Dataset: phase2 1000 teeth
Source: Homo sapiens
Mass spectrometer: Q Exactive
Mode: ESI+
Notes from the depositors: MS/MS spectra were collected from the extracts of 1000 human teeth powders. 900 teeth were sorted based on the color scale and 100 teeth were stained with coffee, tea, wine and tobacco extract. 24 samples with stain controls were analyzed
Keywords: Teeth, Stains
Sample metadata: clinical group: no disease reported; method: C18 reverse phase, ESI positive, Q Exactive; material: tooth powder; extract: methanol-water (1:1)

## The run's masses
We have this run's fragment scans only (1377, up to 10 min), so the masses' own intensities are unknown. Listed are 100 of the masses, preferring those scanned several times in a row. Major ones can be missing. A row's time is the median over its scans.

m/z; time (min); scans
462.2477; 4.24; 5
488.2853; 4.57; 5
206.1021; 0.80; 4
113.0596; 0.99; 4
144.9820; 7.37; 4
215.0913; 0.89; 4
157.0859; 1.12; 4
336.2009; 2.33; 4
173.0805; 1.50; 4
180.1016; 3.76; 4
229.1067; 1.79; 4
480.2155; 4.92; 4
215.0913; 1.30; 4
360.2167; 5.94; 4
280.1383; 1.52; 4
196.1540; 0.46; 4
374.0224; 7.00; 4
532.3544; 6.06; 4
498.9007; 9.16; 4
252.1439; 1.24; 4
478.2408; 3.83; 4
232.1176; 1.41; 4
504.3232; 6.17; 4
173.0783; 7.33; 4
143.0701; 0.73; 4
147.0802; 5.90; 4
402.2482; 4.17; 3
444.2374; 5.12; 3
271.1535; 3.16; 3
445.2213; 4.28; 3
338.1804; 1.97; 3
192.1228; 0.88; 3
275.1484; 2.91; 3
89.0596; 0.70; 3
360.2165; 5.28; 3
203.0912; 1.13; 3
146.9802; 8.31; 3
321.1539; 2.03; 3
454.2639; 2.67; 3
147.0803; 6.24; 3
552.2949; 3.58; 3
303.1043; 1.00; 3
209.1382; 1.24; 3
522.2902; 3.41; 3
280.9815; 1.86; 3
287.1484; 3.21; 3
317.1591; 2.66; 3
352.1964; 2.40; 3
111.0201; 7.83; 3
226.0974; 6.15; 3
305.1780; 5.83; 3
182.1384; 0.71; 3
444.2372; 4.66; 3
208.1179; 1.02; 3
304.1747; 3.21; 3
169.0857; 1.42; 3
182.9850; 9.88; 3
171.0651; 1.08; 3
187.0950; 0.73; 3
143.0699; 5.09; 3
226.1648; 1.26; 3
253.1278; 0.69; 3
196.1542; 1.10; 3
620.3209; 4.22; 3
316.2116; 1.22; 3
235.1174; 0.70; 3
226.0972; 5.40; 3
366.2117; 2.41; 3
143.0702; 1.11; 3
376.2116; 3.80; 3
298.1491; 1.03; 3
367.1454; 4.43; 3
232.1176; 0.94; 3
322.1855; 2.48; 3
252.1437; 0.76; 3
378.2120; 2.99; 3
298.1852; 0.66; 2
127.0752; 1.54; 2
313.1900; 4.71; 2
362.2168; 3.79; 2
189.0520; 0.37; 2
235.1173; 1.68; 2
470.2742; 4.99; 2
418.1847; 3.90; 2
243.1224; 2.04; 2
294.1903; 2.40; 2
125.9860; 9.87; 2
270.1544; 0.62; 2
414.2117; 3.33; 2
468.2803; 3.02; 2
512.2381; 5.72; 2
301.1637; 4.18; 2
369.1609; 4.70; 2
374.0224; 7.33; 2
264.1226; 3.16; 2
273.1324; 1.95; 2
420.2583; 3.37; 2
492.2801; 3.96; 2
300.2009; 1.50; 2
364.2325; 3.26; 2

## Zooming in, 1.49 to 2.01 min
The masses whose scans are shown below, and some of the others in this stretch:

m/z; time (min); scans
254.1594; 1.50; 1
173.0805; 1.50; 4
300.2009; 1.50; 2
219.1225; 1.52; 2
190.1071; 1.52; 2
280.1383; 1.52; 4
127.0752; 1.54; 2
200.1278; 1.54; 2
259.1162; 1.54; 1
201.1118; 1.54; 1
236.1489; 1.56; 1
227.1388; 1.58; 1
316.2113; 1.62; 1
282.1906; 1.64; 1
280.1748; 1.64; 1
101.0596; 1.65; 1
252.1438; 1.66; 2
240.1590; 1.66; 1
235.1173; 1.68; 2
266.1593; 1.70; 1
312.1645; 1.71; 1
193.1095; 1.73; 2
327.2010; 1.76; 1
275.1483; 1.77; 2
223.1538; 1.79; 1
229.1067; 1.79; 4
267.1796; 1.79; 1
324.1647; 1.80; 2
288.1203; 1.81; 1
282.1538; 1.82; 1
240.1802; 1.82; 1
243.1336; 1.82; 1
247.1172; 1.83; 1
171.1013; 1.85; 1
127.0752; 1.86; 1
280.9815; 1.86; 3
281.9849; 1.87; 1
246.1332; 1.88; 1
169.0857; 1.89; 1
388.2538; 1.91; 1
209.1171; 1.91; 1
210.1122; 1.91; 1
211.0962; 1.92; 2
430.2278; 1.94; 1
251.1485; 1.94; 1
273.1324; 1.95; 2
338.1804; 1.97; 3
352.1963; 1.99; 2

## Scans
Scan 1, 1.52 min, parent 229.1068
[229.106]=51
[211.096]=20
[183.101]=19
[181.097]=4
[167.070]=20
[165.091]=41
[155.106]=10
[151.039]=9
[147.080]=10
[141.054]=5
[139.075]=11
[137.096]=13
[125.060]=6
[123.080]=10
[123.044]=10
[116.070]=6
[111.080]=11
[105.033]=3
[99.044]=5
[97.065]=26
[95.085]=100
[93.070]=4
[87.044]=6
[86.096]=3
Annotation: C11H17O5+; most likely C11H16O5 as [M+H]+. No structure assigned.
Assigned peaks:
  m/z 229.106 C11H17O5+ (precursor)
  m/z 211.096 C11H15O4+ (loss of H2O)
  m/z 183.101 C10H15O3+ (loss of CH2O2)
  m/z 167.070 C9H11O3+ (loss of C2H6O2)
  m/z 165.091 C10H13O2+ (loss of CH2O2 + H2O)
  m/z 155.106 C9H15O2+ (loss of C2H2O3)
  m/z 151.039 C8H7O3+
  m/z 147.080 C10H11O+
  m/z 141.054 C7H9O3+ (loss of C4H8O2)
  m/z 139.075 C8H11O2+ (loss of C3H6O3)
  m/z 137.096 C9H13O+ (loss of C2H4O4)
  m/z 125.060 C7H9O2+ (loss of C4H8O3)
  m/z 123.080 C8H11O+ (loss of C3H6O4)
  m/z 123.044 C7H7O2+ (loss of C4H10O3)
  m/z 111.080 C7H11O+ (loss of C4H6O4)
  m/z 99.044 C5H7O2+ (loss of C6H10O3)
  m/z 97.065 C6H9O+ (loss of C5H8O4)
  m/z 95.085 C7H11+ (loss of C4H6O5)
  m/z 87.044 C4H7O2+ (loss of C7H10O3)

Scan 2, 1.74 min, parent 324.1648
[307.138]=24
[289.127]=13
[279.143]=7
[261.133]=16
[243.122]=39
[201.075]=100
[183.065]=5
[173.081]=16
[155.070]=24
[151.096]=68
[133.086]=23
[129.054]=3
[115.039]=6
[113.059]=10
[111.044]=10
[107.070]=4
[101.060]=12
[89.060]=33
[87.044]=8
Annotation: C13H26NO8+; most likely C13H22O8 as [M+NH4]+. No structure assigned.
Assigned peaks:
  m/z 307.138 C13H23O8+ (loss of NH3)
  m/z 289.127 C13H21O7+ (loss of H2O + NH3)
  m/z 279.143 C12H23O7+ (loss of CH3NO)
  m/z 261.133 C12H21O6+ (loss of CH5NO2)
  m/z 243.122 C12H19O5+
  m/z 173.081 C8H13O4+ (loss of C5H13NO4)
  m/z 155.070 C8H11O3+
  m/z 151.096 C6H15O4+ (loss of C7H11NO4)
  m/z 133.086 C6H13O3+ (loss of C7H13NO5)
  m/z 115.039 C5H7O3+
  m/z 113.059 C6H9O2+
  m/z 111.044 C6H7O2+
  m/z 101.060 C5H9O2+
  m/z 89.060 C4H9O2+
  m/z 87.044 C4H7O2+

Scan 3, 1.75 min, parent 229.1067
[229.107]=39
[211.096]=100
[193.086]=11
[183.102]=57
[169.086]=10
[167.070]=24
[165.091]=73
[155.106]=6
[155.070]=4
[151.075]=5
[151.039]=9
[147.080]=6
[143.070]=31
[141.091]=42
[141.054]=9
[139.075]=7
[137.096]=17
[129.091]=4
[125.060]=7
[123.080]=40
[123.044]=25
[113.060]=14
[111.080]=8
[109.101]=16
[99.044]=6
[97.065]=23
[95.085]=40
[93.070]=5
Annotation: C11H17O5+; most likely C11H16O5 as [M+H]+. No structure assigned.
Assigned peaks:
  m/z 229.107 C11H17O5+ (precursor)
  m/z 211.096 C11H15O4+ (loss of H2O)
  m/z 193.086 C11H13O3+ (loss of 2 H2O)
  m/z 183.102 C10H15O3+ (loss of CH2O2)
  m/z 169.086 C9H13O3+ (loss of C2H4O2)
  m/z 167.070 C9H11O3+ (loss of C2H6O2)
  m/z 165.091 C10H13O2+ (loss of CH2O2 + H2O)
  m/z 155.106 C9H15O2+ (loss of C2H2O3)
  m/z 155.070 C8H11O3+ (loss of C3H6O2)
  m/z 151.075 C9H11O2+ (loss of C2H6O3)
  m/z 151.039 C8H7O3+
  m/z 147.080 C10H11O+
  m/z 143.070 C7H11O3+ (loss of C4H6O2)
  m/z 141.091 C8H13O2+ (loss of C3H4O3)
  m/z 141.054 C7H9O3+ (loss of C4H8O2)
  m/z 139.075 C8H11O2+ (loss of C3H6O3)
  m/z 137.096 C9H13O+ (loss of C2H4O4)
  m/z 129.091 C7H13O2+ (loss of C4H4O3)
  m/z 125.060 C7H9O2+ (loss of C4H8O3)
  m/z 123.080 C8H11O+ (loss of C3H6O4)
  m/z 123.044 C7H7O2+ (loss of C4H10O3)
  m/z 113.060 C6H9O2+ (loss of C5H8O3)
  m/z 111.080 C7H11O+ (loss of C4H6O4)
  m/z 109.101 C8H13+ (loss of C3H4O5)
  m/z 99.044 C5H7O2+ (loss of C6H10O3)
  m/z 97.065 C6H9O+ (loss of C5H8O4)
  m/z 95.085 C7H11+ (loss of C4H6O5)
  m/z 93.070 C7H9+ (loss of C4H8O5)

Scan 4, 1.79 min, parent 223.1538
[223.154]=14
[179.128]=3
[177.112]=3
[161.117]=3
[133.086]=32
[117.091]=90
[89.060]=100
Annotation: Composition C10H23O5+; not identified further.
Assigned peaks:
  m/z 223.154 C10H23O5+ (precursor)
  m/z 133.086 C6H13O3+ (loss of C4H10O2)
  m/z 117.091 C6H13O2+ (loss of C4H10O3)
  m/z 89.060 C4H9O2+ (loss of C6H14O3)

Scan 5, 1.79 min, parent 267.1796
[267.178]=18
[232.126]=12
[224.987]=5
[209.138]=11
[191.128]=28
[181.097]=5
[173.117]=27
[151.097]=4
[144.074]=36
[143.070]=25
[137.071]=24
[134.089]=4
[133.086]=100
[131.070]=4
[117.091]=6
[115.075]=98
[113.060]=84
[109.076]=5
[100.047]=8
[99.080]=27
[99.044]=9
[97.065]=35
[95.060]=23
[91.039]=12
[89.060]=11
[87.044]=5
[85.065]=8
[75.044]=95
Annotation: C12H27O6+; most likely C12H26O6 as [M+H]+. No structure assigned.
Assigned peaks:
  m/z 267.178 C12H27O6+ (precursor)
  m/z 209.138 C9H21O5+ (loss of C3H6O)
  m/z 191.128 C9H19O4+ (loss of C3H8O2)
  m/z 173.117 C9H17O3+
  m/z 151.097 C6H15O4+ (loss of C6H12O2)
  m/z 143.070 C7H11O3+
  m/z 133.086 C6H13O3+ (loss of C6H14O3)
  m/z 131.070 C6H11O3+
  m/z 117.091 C6H13O2+ (loss of C6H14O4)
  m/z 115.075 C6H11O2+
  m/z 113.060 C6H9O2+
  m/z 99.080 C6H11O+
  m/z 99.044 C5H7O2+
  m/z 97.065 C6H9O+
  m/z 91.039 C3H7O3+ (loss of C9H20O3)
  m/z 89.060 C4H9O2+ (loss of C8H18O4)
  m/z 87.044 C4H7O2+
  m/z 85.065 C5H9O+
  m/z 75.044 C3H7O2+ (loss of C9H20O4)
Ranked candidates for C12H26O6 [M+H]+:
  1-[2,3-bis(2-hydroxypropoxy)propoxy]propan-2-ol, CC(O)COCC(COCC(C)O)OCC(C)O, p=17%
  CC(O)COCC(O)COCC(C)OCC(C)O (in silico), p=7%
  3-[2,3-bis(3-hydroxypropoxy)propoxy]propan-1-ol, OCCCOCC(COCCCO)OCCCO, p=4%
  2-[2,3-bis(2-hydroxypropoxy)propoxy]propan-1-ol, CC(O)COCC(COC(C)CO)OCC(C)O, p=4%
  other, p=68%

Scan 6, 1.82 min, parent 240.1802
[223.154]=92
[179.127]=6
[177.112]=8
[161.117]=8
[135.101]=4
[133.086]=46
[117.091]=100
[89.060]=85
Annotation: Tentatively 3,6,9,12-Tetraoxatetradecan-1-ol, CCOCCOCCOCCOCCO (C10H22O5, [M+NH4]+).
Assigned peaks:
  m/z 223.154 C10H23O5+ (loss of NH3)
  m/z 179.127 C8H19O4+ (loss of C2H7NO)
  m/z 177.112 C8H17O4+
  m/z 161.117 C8H17O3+
  m/z 135.101 C6H15O3+ (loss of C4H11NO2)
  m/z 117.091 C6H13O2+
  m/z 89.060 C4H9O2+
Ranked candidates for C10H22O5 [M+NH4]+:
  3,6,9,12-Tetraoxatetradecan-1-ol, CCOCCOCCOCCOCCO, p=69%
  other, p=31%

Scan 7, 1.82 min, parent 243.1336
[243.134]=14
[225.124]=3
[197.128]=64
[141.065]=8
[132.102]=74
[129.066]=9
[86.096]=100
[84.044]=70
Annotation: C11H19N2O4+; most likely C11H18N2O4 as [M+H]+. No structure assigned.
Assigned peaks:
  m/z 243.134 C11H19N2O4+ (precursor)
  m/z 197.128 C10H17N2O2+ (loss of CH2O2)
  m/z 141.065 C6H9N2O2+ (loss of C5H10O2)
  m/z 132.102 C6H14NO2+ (loss of C5H5NO2)
  m/z 129.066 C5H9N2O2+ (loss of C6H10O2)
  m/z 86.096 C5H12N+ (loss of C6H7NO4)
  m/z 84.044 C4H6NO+ (loss of C7H13NO3)
Ranked candidates for C11H18N2O4 [M+H]+:
  3-(5-butan-2-yl-3,6-dioxopiperazin-2-yl)propanoic acid, CCC(C)C1NC(=O)C(CCC(=O)O)NC1=O, p=7%
  PyroglutamylIsoleucine, CCC(C)C(NC(=O)C1CCC(=O)N1)C(=O)O, p=6%
  Pyroglutamylleucine, CC(C)CC(NC(=O)C1CCC(=O)N1)C(=O)O, p=5%
  other, p=82%

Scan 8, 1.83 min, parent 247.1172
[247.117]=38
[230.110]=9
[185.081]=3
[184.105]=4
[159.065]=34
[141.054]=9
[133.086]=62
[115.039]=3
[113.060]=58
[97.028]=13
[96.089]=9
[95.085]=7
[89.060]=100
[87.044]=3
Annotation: Tentative composition C11H19O6+.
Assigned peaks:
  m/z 247.117 C11H19O6+ (precursor)
  m/z 159.065 C7H11O4+ (loss of C4H8O2)
  m/z 141.054 C7H9O3+ (loss of C4H10O3)
  m/z 133.086 C6H13O3+ (loss of C5H6O3)
  m/z 113.060 C6H9O2+ (loss of C5H10O4)
  m/z 97.028 C5H5O2+ (loss of C6H14O4)
  m/z 95.085 C7H11+ (loss of C4H8O6)
  m/z 89.060 C4H9O2+ (loss of C7H10O4)

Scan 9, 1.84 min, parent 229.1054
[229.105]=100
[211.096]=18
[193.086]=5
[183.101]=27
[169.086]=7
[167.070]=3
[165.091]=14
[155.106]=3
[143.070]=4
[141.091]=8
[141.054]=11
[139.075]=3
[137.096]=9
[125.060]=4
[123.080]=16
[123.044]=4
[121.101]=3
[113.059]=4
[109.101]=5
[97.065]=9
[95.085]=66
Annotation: Precursor loses C2H4O2 to 169.086. By mass alone: 143.070 C7H11O3+, 141.091 C8H13O2+, 141.054 C7H9O3+, 137.096 C9H13O+, 125.060 C7H9O2+, 123.080 C8H11O+, 123.044 C7H7O2+, 121.101 C9H13+, 113.059 C6H9O2+, 109.101 C8H13+, 97.065 C6H9O+, 95.085 C7H11+.

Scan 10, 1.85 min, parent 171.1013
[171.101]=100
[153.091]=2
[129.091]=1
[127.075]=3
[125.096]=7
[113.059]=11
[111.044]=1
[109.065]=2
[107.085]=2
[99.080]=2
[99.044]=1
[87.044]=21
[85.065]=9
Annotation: Composition C9H15O3+; not identified further.
Assigned peaks:
  m/z 171.101 C9H15O3+ (precursor)
  m/z 153.091 C9H13O2+ (loss of H2O)
  m/z 129.091 C7H13O2+ (loss of C2H2O)
  m/z 127.075 C7H11O2+ (loss of C2H4O)
  m/z 125.096 C8H13O+ (loss of CH2O2)
  m/z 113.059 C6H9O2+ (loss of C3H6O)
  m/z 109.065 C7H9O+ (loss of C2H6O2)
  m/z 107.085 C8H11+ (loss of CH2O2 + H2O)
  m/z 99.080 C6H11O+ (loss of C3H4O2)
  m/z 99.044 C5H7O2+ (loss of C4H8O)
  m/z 87.044 C4H7O2+ (loss of C5H8O)
  m/z 85.065 C5H9O+ (loss of C4H6O2)

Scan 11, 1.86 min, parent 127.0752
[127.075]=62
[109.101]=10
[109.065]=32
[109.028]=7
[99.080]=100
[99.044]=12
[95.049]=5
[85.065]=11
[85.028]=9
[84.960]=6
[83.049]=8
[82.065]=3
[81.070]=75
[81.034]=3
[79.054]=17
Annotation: Composition C7H11O2+; not identified further.
Assigned peaks:
  m/z 127.075 C7H11O2+ (precursor)
  m/z 109.065 C7H9O+ (loss of H2O)
  m/z 99.080 C6H11O+ (loss of CO)
  m/z 99.044 C5H7O2+ (loss of C2H4)
  m/z 95.049 C6H7O+ (loss of CH4O)
  m/z 85.065 C5H9O+ (loss of C2H2O)
  m/z 85.028 C4H5O2+ (loss of C3H6)
  m/z 83.049 C5H7O+ (loss of C2H4O)
  m/z 81.070 C6H9+ (loss of CH2O2)
  m/z 79.054 C6H7+ (loss of CH4O2)

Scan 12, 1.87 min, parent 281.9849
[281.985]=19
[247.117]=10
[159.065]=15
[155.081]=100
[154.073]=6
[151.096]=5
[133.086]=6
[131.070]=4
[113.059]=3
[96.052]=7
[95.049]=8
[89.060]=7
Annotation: No annotation.

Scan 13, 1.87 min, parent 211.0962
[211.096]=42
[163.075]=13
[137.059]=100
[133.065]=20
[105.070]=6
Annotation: Composition C11H15O4+; not identified further.
Assigned peaks:
  m/z 211.096 C11H15O4+ (precursor)
  m/z 163.075 C10H11O2+ (loss of CH4O2)
  m/z 137.059 C8H9O2+ (loss of C3H6O2)
  m/z 133.065 C9H9O+ (loss of C2H6O3)
  m/z 105.070 C8H9+ (loss of C3H6O4)

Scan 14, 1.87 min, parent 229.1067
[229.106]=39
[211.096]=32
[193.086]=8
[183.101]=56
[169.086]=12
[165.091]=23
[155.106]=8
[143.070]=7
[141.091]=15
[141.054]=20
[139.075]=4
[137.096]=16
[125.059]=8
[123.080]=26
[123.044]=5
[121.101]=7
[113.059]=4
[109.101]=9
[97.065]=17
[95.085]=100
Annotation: Composition C11H17O5+; not identified further.
Assigned peaks:
  m/z 229.106 C11H17O5+ (precursor)
  m/z 211.096 C11H15O4+ (loss of H2O)
  m/z 193.086 C11H13O3+ (loss of 2 H2O)
  m/z 183.101 C10H15O3+ (loss of CH2O2)
  m/z 169.086 C9H13O3+ (loss of C2H4O2)
  m/z 165.091 C10H13O2+ (loss of CH2O2 + H2O)
  m/z 155.106 C9H15O2+ (loss of C2H2O3)
  m/z 143.070 C7H11O3+ (loss of C4H6O2)
  m/z 141.091 C8H13O2+ (loss of C3H4O3)
  m/z 141.054 C7H9O3+ (loss of C4H8O2)
  m/z 137.096 C9H13O+ (loss of C2H4O4)
  m/z 125.059 C7H9O2+ (loss of C4H8O3)
  m/z 123.080 C8H11O+ (loss of C3H6O4)
  m/z 123.044 C7H7O2+ (loss of C4H10O3)
  m/z 121.101 C9H13+ (loss of C2H4O5)
  m/z 113.059 C6H9O2+ (loss of C5H8O3)
  m/z 109.101 C8H13+ (loss of C3H4O5)
  m/z 97.065 C6H9O+ (loss of C5H8O4)
  m/z 95.085 C7H11+ (loss of C4H6O5)

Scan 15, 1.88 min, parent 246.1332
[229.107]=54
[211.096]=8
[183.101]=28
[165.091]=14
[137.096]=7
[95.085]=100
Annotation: C11H20NO5+; most likely C11H16O5 as [M+NH4]+. No structure assigned.
Assigned peaks:
  m/z 229.107 C11H17O5+ (loss of NH3)
  m/z 211.096 C11H15O4+ (loss of H2O + NH3)
  m/z 183.101 C10H15O3+ (loss of CH5NO2)
  m/z 165.091 C10H13O2+
  m/z 137.096 C9H13O+ (loss of C2H7NO4)
  m/z 95.085 C7H11+ (loss of C4H9NO5)

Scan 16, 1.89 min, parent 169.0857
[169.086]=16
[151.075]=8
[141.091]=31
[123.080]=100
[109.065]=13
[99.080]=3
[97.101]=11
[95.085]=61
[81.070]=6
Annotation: Composition C9H13O3+; not identified further.
Assigned peaks:
  m/z 169.086 C9H13O3+ (precursor)
  m/z 151.075 C9H11O2+ (loss of H2O)
  m/z 141.091 C8H13O2+ (loss of CO)
  m/z 123.080 C8H11O+ (loss of CH2O2)
  m/z 109.065 C7H9O+ (loss of C2H4O2)
  m/z 97.101 C7H13+ (loss of C2O3)
  m/z 95.085 C7H11+ (loss of C2H2O3)
  m/z 81.070 C6H9+ (loss of C3H4O3)
Ranked candidates:
  4,7-dioxononanoic acid, CCC(=O)CCC(=O)CCC(=O)O as [M+H-H2O]+, p=7%
  Epoxyoxophorone, CC1(C)CC(=O)C2OC2(C)C1=O as [M+H]+, p=4%
  other, p=89%

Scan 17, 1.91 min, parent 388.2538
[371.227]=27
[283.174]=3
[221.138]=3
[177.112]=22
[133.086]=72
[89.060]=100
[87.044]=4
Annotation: [M+NH4]+ of C16H34O9: Octaethylene glycol, OCCOCCOCCOCCOCCOCCOCCOCCO.
Assigned peaks:
  m/z 371.227 C16H35O9+ (loss of NH3)
  m/z 177.112 C8H17O4+
  m/z 133.086 C6H13O3+
  m/z 89.060 C4H9O2+
Ranked candidates for C16H34O9 [M+NH4]+:
  Octaethylene glycol, OCCOCCOCCOCCOCCOCCOCCOCCO, p=91%
  other, p=9%

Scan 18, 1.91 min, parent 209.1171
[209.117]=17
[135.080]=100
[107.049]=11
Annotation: Composition C12H17O3+; not identified further.
Assigned peaks:
  m/z 209.117 C12H17O3+ (precursor)
  m/z 135.080 C9H11O+ (loss of C3H6O2)
  m/z 107.049 C7H7O+ (loss of C5H10O2)

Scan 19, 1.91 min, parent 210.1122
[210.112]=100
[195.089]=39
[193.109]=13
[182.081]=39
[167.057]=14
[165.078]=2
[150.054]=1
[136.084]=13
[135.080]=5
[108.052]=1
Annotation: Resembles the [M+H]+ spectrum of m-Cumenyl methylcarbamate (CNC(=O)Oc1cccc(C(C)C)c1, m/z 194.1176); the precursor differs by +O. So [M+H]+ of C11H15NO3. Reads as an extra oxygen (hydroxylated or oxidized form). The formula is firmer than the structure.
Assigned peaks:
  m/z 210.112 C11H16NO3+ (precursor)
  m/z 195.089 C10H13NO3+•
  m/z 182.081 C9H12NO3+ (loss of C2H4)
  m/z 167.057 C8H9NO3+•
  m/z 150.054 C8H8NO2+ (loss of C3H8O)

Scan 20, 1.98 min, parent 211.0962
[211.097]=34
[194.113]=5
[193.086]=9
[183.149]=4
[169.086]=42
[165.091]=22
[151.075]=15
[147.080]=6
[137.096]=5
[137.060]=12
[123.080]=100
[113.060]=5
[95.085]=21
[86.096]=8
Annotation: Composition C11H15O4+; not identified further.
Assigned peaks:
  m/z 211.097 C11H15O4+ (precursor)
  m/z 193.086 C11H13O3+ (loss of H2O)
  m/z 169.086 C9H13O3+ (loss of C2H2O)
  m/z 165.091 C10H13O2+ (loss of CH2O2)
  m/z 151.075 C9H11O2+ (loss of C2H4O2)
  m/z 147.080 C10H11O+ (loss of CH2O2 + H2O)
  m/z 137.096 C9H13O+ (loss of C2H2O3)
  m/z 137.060 C8H9O2+ (loss of C3H6O2)
  m/z 123.080 C8H11O+ (loss of C3H4O3)
  m/z 113.060 C6H9O2+ (loss of C5H6O2)
  m/z 95.085 C7H11+ (loss of C4H4O4)

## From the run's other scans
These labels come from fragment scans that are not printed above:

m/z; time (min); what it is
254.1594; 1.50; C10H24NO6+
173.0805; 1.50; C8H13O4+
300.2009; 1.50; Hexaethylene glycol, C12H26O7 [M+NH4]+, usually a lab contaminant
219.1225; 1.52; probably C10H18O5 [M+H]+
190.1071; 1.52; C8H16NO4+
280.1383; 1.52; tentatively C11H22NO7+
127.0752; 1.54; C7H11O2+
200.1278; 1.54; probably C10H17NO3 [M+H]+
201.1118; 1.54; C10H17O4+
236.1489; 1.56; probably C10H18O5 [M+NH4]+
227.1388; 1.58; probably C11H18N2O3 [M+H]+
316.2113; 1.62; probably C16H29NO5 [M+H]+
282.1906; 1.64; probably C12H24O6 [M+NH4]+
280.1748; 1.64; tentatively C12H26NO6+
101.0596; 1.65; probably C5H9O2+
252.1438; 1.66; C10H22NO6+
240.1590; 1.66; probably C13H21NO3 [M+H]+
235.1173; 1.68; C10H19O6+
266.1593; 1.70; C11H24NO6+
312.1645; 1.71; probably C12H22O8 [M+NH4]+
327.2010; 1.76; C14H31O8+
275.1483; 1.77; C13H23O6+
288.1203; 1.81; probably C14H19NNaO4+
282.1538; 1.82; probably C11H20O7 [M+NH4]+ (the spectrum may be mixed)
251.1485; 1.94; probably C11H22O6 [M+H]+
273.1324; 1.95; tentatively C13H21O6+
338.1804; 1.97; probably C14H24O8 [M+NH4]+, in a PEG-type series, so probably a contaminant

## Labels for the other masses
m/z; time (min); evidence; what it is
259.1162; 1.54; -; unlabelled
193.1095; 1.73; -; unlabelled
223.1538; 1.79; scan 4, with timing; probably [M+H]+ of the molecule that gives 240.1802 (tentatively 3,6,9,12-Tetraoxatetradecan-1-ol), usually a lab contaminant
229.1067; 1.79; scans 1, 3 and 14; probably C11H16O5 [M+H]+
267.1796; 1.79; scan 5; probably C12H26O6 [M+H]+
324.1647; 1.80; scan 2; probably C13H22O8 [M+NH4]+
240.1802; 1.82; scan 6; tentatively 3,6,9,12-Tetraoxatetradecan-1-ol, C10H22O5 [M+NH4]+, usually a lab contaminant
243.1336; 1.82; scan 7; probably C11H18N2O4 [M+H]+
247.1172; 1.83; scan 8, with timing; probably [M+H-H2O]+ of the molecule that gives 282.1538 (C11H20O7)
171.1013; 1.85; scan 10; C9H15O3+
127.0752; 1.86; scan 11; C7H11O2+
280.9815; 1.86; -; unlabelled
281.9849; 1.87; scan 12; unlabelled
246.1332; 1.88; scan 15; probably C11H16O5 [M+NH4]+
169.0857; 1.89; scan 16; C9H13O3+
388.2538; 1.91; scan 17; Octaethylene glycol, C16H34O9 [M+NH4]+, usually a lab contaminant
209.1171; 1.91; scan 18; C12H17O3+
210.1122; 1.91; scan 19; probably C11H15NO3 [M+H]+
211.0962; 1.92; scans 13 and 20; C11H15O4+
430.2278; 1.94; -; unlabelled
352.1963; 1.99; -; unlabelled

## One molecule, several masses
- At 1.82 min, 2 masses probably come from one molecule, C11H20O7: 282.1538 [M+NH4]+ and 247.1172 [M+H-H2O]+.
- At 1.82 min, 2 masses probably come from one molecule, tentatively 3,6,9,12-Tetraoxatetradecan-1-ol (C10H22O5), usually a lab contaminant: 240.1802 [M+NH4]+ and 223.1538 [M+H]+.